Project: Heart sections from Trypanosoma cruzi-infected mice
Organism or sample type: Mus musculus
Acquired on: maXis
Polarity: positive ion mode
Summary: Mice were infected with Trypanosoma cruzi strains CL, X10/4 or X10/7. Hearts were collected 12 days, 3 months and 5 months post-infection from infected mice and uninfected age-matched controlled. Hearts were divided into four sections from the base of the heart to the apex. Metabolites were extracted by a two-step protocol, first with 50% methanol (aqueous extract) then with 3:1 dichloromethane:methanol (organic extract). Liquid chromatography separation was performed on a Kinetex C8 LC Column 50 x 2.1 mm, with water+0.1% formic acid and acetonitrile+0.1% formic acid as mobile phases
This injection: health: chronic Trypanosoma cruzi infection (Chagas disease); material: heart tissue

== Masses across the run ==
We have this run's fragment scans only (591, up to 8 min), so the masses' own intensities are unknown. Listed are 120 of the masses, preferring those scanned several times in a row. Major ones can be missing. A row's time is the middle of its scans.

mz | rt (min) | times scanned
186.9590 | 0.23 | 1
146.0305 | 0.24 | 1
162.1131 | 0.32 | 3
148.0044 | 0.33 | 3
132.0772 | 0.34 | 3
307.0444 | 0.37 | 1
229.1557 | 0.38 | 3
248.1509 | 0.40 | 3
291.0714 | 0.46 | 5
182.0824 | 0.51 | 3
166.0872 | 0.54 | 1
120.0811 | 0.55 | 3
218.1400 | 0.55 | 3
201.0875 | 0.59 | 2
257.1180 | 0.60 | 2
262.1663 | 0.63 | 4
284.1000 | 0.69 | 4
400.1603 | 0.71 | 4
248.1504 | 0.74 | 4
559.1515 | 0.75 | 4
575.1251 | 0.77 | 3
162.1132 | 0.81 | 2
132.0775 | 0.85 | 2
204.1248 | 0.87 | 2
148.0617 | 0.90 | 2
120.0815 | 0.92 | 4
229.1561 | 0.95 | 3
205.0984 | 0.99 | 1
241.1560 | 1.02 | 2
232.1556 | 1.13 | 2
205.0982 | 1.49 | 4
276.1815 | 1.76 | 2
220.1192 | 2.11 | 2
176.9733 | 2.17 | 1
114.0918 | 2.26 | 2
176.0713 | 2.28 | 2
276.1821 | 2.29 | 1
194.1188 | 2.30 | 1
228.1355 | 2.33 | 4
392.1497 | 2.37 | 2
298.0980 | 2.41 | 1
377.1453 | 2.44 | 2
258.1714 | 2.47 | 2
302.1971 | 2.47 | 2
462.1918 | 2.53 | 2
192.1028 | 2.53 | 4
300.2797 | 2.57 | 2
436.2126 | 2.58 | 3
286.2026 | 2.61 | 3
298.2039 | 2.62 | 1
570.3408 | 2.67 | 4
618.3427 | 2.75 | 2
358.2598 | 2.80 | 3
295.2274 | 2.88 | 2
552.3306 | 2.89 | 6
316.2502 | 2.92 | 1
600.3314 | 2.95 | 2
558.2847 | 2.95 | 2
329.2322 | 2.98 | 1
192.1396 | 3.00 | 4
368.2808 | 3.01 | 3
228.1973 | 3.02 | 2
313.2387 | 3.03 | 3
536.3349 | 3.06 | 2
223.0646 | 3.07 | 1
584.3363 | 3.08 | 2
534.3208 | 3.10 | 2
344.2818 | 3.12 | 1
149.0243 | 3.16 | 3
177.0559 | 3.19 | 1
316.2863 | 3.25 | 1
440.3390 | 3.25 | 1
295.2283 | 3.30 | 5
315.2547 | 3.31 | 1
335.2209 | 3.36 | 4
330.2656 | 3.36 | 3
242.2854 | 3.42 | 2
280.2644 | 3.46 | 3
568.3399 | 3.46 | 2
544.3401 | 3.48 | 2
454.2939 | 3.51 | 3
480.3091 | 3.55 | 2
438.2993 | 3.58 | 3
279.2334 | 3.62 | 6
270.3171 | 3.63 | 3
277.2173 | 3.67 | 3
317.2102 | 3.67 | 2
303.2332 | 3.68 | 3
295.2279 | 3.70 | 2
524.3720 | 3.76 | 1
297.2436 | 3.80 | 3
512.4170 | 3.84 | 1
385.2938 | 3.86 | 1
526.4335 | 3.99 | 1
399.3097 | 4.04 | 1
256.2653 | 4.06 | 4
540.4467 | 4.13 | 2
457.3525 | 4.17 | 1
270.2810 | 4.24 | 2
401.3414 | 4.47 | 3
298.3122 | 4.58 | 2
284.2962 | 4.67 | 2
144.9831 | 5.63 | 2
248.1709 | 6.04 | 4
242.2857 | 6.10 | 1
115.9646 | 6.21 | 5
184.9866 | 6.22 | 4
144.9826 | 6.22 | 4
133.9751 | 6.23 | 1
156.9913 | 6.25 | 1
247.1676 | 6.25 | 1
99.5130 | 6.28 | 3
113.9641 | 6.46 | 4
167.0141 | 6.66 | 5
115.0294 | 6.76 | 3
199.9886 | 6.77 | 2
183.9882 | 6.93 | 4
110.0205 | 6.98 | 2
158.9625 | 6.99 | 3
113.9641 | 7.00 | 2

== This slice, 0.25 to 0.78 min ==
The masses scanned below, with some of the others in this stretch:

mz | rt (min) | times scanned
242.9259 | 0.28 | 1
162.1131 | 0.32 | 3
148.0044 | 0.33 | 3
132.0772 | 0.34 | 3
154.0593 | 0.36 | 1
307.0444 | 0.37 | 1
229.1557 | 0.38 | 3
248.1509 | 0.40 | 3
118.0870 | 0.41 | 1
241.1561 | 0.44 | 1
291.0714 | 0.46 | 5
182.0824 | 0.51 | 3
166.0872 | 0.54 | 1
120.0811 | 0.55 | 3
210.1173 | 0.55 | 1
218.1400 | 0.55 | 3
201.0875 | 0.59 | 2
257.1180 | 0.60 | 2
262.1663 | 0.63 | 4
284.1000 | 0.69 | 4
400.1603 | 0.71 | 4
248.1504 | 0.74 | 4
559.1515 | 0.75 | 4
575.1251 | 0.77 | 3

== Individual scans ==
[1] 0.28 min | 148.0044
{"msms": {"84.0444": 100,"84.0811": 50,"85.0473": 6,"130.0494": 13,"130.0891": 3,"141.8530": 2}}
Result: The ion is C2H7NNaO3S+. Another ion of the same compound would help confirm this. Much of the strong signal is not assigned to this ion.

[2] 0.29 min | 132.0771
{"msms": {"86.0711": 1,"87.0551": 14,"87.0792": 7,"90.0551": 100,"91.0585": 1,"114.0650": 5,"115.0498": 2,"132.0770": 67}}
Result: [M+H]+ of C4H9N3O2, probably Creatine, CN(CC(=O)O)C(=N)N. Estimated probability 0.76. Likely class: Carboxylic acids and derivatives. This scan alone may not settle the call.
Annotated peaks: 132.0770 C4H10N3O2+ (precursor); 114.0650 C4H8N3O+ (loss of H2O); 90.0551 C3H8NO2+ (loss of CH2N2); 87.0551 C3H7N2O+ (loss of CH3NO)
Candidates for C4H9N3O2 [M+H]+, with the chance of each: Creatine, CN(CC(=O)O)C(=N)N, p=76%; not listed, p=24%

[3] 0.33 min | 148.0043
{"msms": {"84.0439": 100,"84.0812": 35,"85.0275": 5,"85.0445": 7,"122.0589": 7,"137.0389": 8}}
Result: [M+Na]+ of C2H7NO3S, probably Taurine, NCCS(=O)(=O)O. Another ion of the same compound would help confirm this. Estimated probability 0.79.
Annotated peaks: 85.0275 C2H6NaO2+ (loss of HNOS); 84.0439 C2H7NNaO+ (loss of O2S)

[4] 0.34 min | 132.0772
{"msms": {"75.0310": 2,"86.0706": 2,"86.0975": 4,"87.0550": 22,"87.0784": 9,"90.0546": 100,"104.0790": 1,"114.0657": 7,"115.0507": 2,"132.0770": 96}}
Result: [M+H]+ of C4H9N3O2, probably Creatine, CN(CC(=O)O)C(=N)N. Estimated probability 0.86. Likely class: Carboxylic acids and derivatives.
Annotated peaks: 132.0770 C4H10N3O2+ (precursor); 114.0657 C4H8N3O+ (loss of H2O); 90.0546 C3H8NO2+ (loss of CH2N2); 87.0550 C3H7N2O+ (loss of CH3NO)
Candidates for C4H9N3O2 [M+H]+, with the chance of each: Creatine, CN(CC(=O)O)C(=N)N, p=86%; not listed, p=14%

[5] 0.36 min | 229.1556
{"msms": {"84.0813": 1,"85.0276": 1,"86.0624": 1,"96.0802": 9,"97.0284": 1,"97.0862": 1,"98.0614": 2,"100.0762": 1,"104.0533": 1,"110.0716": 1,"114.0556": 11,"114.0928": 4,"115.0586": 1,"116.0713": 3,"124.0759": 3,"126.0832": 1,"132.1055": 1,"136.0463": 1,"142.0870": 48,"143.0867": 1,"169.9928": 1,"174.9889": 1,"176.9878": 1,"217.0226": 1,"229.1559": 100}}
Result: Tentatively Tmap, CC(C(=O)N1CCCC1C(=O)[O-])[N+](C)(C)C (C11H21N2O3, [M]+). Estimated probability 0.68.
Annotated peaks: 229.1559 C11H21N2O3+ (precursor); 142.0870 C7H12NO2+ (loss of C4H9NO); 124.0759 C7H10NO+ (loss of C4H11NO2); 116.0713 C5H10NO2+ (loss of C6H11NO); 114.0928 C6H12NO+ (loss of C5H9NO2); 114.0556 C5H8NO2+ (loss of C6H13NO); 96.0802 C6H10N+ (loss of C5H11NO3)
Candidates, with the chance of each: Tmap, CC(C(=O)N1CCCC1C(=O)[O-])[N+](C)(C)C as [M]+, p=68%; C[N+](C)(C)CCC(=O)N1CCCC1C(=O)O as [M]+ (in silico), p=3%; not listed, p=29%

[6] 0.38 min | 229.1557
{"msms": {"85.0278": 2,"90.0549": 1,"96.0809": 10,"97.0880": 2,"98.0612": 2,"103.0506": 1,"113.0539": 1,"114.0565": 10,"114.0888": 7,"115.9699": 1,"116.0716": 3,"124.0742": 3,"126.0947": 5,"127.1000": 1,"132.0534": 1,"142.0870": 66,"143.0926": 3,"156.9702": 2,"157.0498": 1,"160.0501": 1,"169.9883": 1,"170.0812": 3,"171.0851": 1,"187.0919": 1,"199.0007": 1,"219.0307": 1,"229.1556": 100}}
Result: Tentatively Tmap, CC(C(=O)N1CCCC1C(=O)[O-])[N+](C)(C)C (C11H21N2O3, [M]+). Estimated probability 0.69.
Annotated peaks: 229.1556 C11H21N2O3+ (precursor); 170.0812 C8H12NO3+ (loss of C3H9N); 142.0870 C7H12NO2+ (loss of C4H9NO); 116.0716 C5H10NO2+ (loss of C6H11NO); 114.0565 C5H8NO2+ (loss of C6H13NO); 96.0809 C6H10N+ (loss of C5H11NO3)
Candidates, with the chance of each: Tmap, CC(C(=O)N1CCCC1C(=O)[O-])[N+](C)(C)C as [M]+, p=69%; C[N+](C)(C)CCC(=O)N1CCCC1C(=O)O as [M]+ (in silico), p=3%; not listed, p=28%

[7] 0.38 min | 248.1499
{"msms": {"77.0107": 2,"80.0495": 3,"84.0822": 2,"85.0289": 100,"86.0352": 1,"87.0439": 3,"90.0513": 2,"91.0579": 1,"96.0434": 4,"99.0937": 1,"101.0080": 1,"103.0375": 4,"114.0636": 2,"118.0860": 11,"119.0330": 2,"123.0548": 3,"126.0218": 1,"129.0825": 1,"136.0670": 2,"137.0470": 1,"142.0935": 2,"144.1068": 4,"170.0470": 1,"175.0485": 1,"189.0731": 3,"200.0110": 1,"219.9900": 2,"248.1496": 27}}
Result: Tentatively the lipid CAR 4:0;O (C11H21NO5, [M+H]+). Estimated probability 0.57.
Annotated peaks: 248.1496 C11H22NO5+ (precursor); 118.0860 C5H12NO2+ (loss of C6H10O3); 85.0289 C4H5O2+ (loss of C7H17NO3)

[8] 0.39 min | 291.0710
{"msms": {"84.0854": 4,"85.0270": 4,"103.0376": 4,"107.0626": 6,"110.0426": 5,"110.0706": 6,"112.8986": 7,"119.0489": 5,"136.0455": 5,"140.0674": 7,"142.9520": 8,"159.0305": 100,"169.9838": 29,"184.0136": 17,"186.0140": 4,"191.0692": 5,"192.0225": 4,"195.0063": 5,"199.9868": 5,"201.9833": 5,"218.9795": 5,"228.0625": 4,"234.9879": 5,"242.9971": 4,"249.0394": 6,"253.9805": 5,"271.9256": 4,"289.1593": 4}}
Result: Tentatively Inosine, O=c1nc[nH]c2c1ncn2C1OC(CO)C(O)C1O (C10H12N4O5, [M+Na]+). Estimated probability 0.69. Likely class: Purine nucleosides. This scan alone may not settle the call.
Annotated peaks: 228.0625 C8H10N3O5+ (loss of C2H2NNa); 169.9838 C4N3O5+ (loss of C6H12NNa); 119.0489 C8H7O+ (loss of C2H5N4NaO4)
Candidates for C10H12N4O5 [M+Na]+, with the chance of each: Inosine, O=c1nc[nH]c2c1ncn2C1OC(CO)C(O)C1O, p=69%; Allopurinol riboside, OCC1OC(n2ncc3c(O)ncnc32)C(O)C1O, p=4%; not listed, p=27%

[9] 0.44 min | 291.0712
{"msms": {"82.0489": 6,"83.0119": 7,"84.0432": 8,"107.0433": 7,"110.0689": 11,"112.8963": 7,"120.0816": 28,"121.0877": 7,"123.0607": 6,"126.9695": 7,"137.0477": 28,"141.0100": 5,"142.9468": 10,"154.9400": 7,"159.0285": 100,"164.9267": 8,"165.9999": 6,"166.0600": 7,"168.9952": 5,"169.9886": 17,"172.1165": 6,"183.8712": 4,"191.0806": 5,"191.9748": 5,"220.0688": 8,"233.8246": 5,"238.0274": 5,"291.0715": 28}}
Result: Tentatively Inosine, O=c1nc[nH]c2c1ncn2C1OC(CO)C(O)C1O (C10H12N4O5, [M+Na]+). Estimated probability 0.69. Likely class: Purine nucleosides. This scan alone may not settle the call.
Annotated peaks: 291.0715 C10H12N4NaO5+ (precursor); 220.0688 C8H11N3NaO3+ (loss of C2HNO2); 191.0806 C8H12N2NaO2+ (loss of C2N2O3); 159.0285 C5H4N4NaO+ (loss of C5H8O4); 120.0816 C8H10N+ (loss of C2H2N3NaO5)
Candidates for C10H12N4O5 [M+Na]+, with the chance of each: Inosine, O=c1nc[nH]c2c1ncn2C1OC(CO)C(O)C1O, p=69%; Allopurinol riboside, OCC1OC(n2ncc3c(O)ncnc32)C(O)C1O, p=4%; not listed, p=27%

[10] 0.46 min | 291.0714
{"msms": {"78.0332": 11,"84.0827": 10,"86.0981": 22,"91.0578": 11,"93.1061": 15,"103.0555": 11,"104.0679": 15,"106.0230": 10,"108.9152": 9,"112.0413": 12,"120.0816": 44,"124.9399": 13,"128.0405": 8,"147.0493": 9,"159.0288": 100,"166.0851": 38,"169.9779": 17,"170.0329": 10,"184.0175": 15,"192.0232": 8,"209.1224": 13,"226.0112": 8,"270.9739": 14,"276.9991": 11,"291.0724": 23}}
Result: Tentatively Inosine, O=c1nc[nH]c2c1ncn2C1OC(CO)C(O)C1O (C10H12N4O5, [M+Na]+). Estimated probability 0.69. Likely class: Purine nucleosides. This scan alone may not settle the call.
Annotated peaks: 291.0724 C10H12N4NaO5+ (precursor); 170.0329 C7H5N3NaO+ (loss of C3H7NO4); 120.0816 C8H10N+ (loss of C2H2N3NaO5); 112.0413 C5H6NO2+ (loss of C5H6N3NaO3); 103.0555 C8H7+ (loss of C2H5N4NaO5)
Candidates for C10H12N4O5 [M+Na]+, with the chance of each: Inosine, O=c1nc[nH]c2c1ncn2C1OC(CO)C(O)C1O, p=69%; Allopurinol riboside, OCC1OC(n2ncc3c(O)ncnc32)C(O)C1O, p=4%; not listed, p=27%

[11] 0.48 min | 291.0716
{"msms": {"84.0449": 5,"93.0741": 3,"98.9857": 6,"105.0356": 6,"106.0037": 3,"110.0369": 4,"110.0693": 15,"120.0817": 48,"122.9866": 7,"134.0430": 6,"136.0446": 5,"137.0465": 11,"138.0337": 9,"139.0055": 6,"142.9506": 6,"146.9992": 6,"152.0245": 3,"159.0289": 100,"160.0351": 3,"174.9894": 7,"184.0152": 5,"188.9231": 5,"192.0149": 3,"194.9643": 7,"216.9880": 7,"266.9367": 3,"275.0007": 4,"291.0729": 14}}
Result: Tentatively Inosine, O=c1nc[nH]c2c1ncn2C1OC(CO)C(O)C1O (C10H12N4O5, [M+Na]+). This scan alone may not settle the call. Estimated probability 0.66.
Annotated peaks: 291.0729 C10H12N4NaO5+ (precursor); 120.0817 C8H10N+ (loss of C2H2N3NaO5); 84.0449 C4H6NO+
Candidates for C10H12N4O5 [M+Na]+, with the chance of each: Inosine, O=c1nc[nH]c2c1ncn2C1OC(CO)C(O)C1O, p=66%; Allopurinol riboside, OCC1OC(n2ncc3c(O)ncnc32)C(O)C1O, p=3%; not listed, p=31%

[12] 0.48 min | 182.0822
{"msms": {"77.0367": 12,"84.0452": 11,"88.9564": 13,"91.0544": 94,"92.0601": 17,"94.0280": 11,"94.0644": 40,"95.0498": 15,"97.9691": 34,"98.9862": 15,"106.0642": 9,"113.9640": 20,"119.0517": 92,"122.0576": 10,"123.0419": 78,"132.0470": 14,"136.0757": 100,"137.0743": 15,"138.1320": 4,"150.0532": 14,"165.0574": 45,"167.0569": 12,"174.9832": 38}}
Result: The ion is C9H12NO3+. This scan alone may not settle the call.

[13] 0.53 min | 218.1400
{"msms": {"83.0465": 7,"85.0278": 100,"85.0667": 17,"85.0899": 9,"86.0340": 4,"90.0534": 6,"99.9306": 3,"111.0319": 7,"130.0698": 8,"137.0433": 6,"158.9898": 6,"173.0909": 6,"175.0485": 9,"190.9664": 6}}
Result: Tentative composition C10H20NO4+. Estimated probability 0.70.
Annotated peaks: 85.0667 C5H9O+ (loss of C5H11NO3); 85.0278 C4H5O2+ (loss of C6H15NO2)

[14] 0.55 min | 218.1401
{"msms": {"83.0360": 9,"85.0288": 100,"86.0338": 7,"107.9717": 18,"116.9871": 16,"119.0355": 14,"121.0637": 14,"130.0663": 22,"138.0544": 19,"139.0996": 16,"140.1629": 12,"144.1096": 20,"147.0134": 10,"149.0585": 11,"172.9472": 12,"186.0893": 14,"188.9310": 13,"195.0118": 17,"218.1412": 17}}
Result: The ion is C10H20NO4+. This scan alone may not settle the call. Estimated probability 0.92.
Annotated peaks: 218.1412 C10H20NO4+ (precursor); 138.0544 C7H8NO2+; 130.0663 C9H8N+; 121.0637 C8H9O+; 119.0355 C4H7O4+ (loss of C6H13N); 85.0288 C4H5O2+ (loss of C6H15NO2)

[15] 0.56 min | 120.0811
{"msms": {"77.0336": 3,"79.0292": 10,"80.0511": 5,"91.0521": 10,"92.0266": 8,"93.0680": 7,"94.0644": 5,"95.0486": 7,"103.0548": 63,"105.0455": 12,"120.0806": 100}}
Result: The ion is C8H10N+. This scan alone may not settle the call. Estimated probability 0.98.
Annotated peaks: 120.0806 C8H10N+ (precursor); 103.0548 C8H7+ (loss of NH3); 94.0644 C6H8N+ (loss of C2H2); 80.0511 C5H6N+ (loss of C3H4)

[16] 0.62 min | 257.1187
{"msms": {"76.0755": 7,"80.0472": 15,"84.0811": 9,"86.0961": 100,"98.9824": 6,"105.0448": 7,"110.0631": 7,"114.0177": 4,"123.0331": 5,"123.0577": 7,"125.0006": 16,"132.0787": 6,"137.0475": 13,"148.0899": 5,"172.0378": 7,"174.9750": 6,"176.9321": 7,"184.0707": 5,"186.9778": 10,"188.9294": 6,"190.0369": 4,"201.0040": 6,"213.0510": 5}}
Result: Small ions: 86.0961 C5H12N+, 84.0811 C5H10N+, 76.0755 C3H10NO+.

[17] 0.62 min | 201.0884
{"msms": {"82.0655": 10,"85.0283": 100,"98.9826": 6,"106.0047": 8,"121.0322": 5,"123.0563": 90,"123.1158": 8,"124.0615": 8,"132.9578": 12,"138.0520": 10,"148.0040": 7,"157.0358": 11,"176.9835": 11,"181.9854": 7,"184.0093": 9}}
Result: Ion C8H13N2O4+, likely [M+H]+ of C8H12N2O4; structure open. This scan alone may not settle the call. Estimated probability 0.71.
Annotated peaks: 123.0563 C6H7N2O+ (loss of C2H6O3); 85.0283 C4H5O2+ (loss of C4H8N2O2); 82.0655 C5H8N+ (loss of C3H5NO4)

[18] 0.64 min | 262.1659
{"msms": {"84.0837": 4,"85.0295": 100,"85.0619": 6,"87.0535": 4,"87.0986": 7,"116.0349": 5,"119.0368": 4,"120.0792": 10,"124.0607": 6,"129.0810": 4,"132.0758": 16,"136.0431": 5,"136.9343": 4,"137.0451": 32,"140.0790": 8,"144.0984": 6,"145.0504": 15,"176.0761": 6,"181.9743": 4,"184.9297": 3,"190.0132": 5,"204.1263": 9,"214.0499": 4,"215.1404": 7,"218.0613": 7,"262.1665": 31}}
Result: Tentative composition C12H24NO5+. Estimated probability 0.56.
Annotated peaks: 262.1665 C12H24NO5+ (precursor); 145.0504 C6H9O4+ (loss of C6H15NO); 137.0451 C4H9O5+ (loss of C8H15N); 124.0607 C3H10NO4+ (loss of C9H14O); 116.0349 C4H6NO3+ (loss of C8H18O2); 85.0295 C4H5O2+ (loss of C8H19NO3)

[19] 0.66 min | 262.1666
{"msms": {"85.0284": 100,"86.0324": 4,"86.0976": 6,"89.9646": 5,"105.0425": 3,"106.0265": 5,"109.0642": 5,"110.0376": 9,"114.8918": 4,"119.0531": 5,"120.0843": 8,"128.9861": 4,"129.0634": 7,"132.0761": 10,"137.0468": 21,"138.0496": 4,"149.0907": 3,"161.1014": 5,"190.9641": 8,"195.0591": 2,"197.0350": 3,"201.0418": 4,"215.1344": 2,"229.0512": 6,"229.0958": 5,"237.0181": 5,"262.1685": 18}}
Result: Ion C12H24NO5+, likely [M+H]+ of C12H23NO5; structure open. This scan alone may not settle the call. Estimated probability 0.76.
Annotated peaks: 262.1685 C12H24NO5+ (precursor); 109.0642 C7H9O+; 86.0976 C5H12N+ (loss of C7H12O5); 85.0284 C4H5O2+ (loss of C8H19NO3)

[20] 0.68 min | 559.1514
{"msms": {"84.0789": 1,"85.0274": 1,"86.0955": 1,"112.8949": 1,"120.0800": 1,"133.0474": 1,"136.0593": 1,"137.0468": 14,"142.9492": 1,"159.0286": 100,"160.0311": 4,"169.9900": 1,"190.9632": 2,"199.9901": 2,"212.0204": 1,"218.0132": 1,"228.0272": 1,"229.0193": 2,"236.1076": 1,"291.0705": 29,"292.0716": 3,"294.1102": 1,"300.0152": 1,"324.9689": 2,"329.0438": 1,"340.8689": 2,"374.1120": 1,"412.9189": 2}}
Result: The ion is C20H24N8NaO10+. Estimated probability 0.99. Likely class: Purine nucleosides.
Annotated peaks: 137.0468 C5H5N4O+

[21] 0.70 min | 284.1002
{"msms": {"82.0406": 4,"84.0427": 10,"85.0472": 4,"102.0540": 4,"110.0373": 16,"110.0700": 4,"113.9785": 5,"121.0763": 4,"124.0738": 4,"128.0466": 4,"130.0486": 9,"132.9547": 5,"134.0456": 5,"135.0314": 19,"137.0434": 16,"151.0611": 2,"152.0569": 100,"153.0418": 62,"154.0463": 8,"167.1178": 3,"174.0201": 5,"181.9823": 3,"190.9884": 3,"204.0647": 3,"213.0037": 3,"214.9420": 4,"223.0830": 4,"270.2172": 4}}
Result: Ion C10H14N5O5+, likely [M+H]+ of C10H13N5O5; structure open. Estimated probability 0.94. Likely class: Purine nucleosides.
Annotated peaks: 223.0830 C9H11N4O3+ (loss of CH3NO2); 153.0418 C5H5N4O2+ (loss of C5H9NO3); 152.0569 C5H6N5O+ (loss of C5H8O4); 135.0314 C5H3N4O+ (loss of C5H11NO4); 128.0466 C4H6N3O2+ (loss of C6H8N2O3)
Candidates for C10H13N5O5 [M+H]+, with the chance of each: Guanosine, Nc1nc2c(ncn2C2OC(CO)C(O)C2O)c(=O)[nH]1, p=41%; not listed, p=59%

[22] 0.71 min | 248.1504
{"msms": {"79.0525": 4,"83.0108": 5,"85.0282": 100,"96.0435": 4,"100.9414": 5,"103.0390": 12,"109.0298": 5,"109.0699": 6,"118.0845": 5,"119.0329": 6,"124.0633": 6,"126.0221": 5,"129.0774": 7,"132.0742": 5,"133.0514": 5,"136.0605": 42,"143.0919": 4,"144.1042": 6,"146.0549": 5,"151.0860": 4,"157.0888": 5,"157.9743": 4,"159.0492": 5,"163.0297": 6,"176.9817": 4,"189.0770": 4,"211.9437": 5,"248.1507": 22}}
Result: acylcarnitine; CAR 4:0;O; C11H21NO5; [M+H]+.
Annotated peaks: 248.1507 C11H22NO5+ (precursor); 189.0770 C8H13O5+ (loss of C3H9N); 136.0605 C4H10NO4+ (loss of C7H12O); 133.0514 C5H9O4+ (loss of C6H13NO); 119.0329 C4H7O4+ (loss of C7H15NO); 109.0298 C6H5O2+; 103.0390 C4H7O3+ (loss of C7H15NO2); 96.0435 C5H6NO+; 85.0282 C4H5O2+ (loss of C7H17NO3)

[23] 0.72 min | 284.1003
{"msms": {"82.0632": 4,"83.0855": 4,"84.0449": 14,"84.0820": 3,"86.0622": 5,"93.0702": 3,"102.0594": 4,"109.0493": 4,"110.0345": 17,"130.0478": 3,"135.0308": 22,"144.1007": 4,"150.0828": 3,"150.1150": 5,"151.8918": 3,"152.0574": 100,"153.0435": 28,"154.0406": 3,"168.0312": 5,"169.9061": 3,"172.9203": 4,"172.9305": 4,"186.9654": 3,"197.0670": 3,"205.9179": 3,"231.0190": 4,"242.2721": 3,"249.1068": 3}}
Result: Level 3: C10H13N5O5 | [M+H]+ | Guanosine or isomer | c1nc2c(=O)[nH]c(N)nc2n1C1OC(CO)C(O)C1O. Compound class: Nucleosides, nucleotides, and analogues / Purine nucleosides.
Annotated peaks: 152.0574 C5H6N5O+ (loss of C5H8O4); 110.0345 C4H4N3O+ (loss of C6H10N2O4); 109.0493 C3H9O4+ (loss of C7H5N5O)

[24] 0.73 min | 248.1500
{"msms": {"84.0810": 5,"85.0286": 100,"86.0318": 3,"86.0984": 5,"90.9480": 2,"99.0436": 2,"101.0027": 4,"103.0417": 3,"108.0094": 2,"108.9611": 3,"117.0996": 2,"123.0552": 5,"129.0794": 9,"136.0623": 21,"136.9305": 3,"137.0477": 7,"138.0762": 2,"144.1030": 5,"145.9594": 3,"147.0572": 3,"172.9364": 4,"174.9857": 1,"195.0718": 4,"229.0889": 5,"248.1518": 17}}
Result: [M+H]+ of CAR 4:0;O, C11H21NO5 (rule-based lipid annotation).
Annotated peaks: 248.1518 C11H22NO5+ (precursor); 144.1030 C7H14NO2+ (loss of C4H8O3); 136.0623 C4H10NO4+ (loss of C7H12O); 85.0286 C4H5O2+ (loss of C7H17NO3); 84.0810 C5H10N+ (loss of C6H12O5)

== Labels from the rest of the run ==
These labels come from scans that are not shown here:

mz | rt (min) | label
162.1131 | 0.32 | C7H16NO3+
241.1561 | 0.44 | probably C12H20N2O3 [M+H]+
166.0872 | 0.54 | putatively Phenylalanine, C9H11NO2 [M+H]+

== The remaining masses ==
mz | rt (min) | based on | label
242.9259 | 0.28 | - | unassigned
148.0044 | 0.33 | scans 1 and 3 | likely Taurine, C2H7NO3S [M+Na]+
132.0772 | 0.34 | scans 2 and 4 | likely Creatine, C4H9N3O2 [M+H]+
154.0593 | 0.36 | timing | probably [M+Na]+ of the molecule that gives 132.0772 (likely Creatine)
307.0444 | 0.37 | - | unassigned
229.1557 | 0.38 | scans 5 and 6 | tentatively Tmap, C11H21N2O3 [M]+
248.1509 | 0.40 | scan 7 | tentatively CAR 4:0;O, C11H21NO5 [M+H]+
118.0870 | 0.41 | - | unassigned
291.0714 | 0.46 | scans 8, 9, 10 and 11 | tentatively Inosine, C10H12N4O5 [M+Na]+
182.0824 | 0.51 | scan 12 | probably C9H12NO3+
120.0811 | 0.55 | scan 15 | probably C8H10N+
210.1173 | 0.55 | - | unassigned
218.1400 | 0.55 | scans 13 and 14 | tentatively C10H20NO4+
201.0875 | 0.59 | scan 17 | probably C8H12N2O4 [M+H]+
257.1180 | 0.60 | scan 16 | unassigned
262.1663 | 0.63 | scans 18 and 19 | probably C12H23NO5 [M+H]+
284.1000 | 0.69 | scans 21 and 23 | tentatively Guanosine or an isomer, C10H13N5O5 [M+H]+
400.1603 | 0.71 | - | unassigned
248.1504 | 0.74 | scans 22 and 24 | CAR 4:0;O, C11H21NO5 [M+H]+
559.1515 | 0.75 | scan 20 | C20H24N8NaO10+
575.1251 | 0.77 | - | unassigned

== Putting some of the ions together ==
- At 0.34 min, 2 masses probably come from one molecule, likely Creatine (C4H9N3O2): 132.0772 [M+H]+ and 154.0593 [M+Na]+.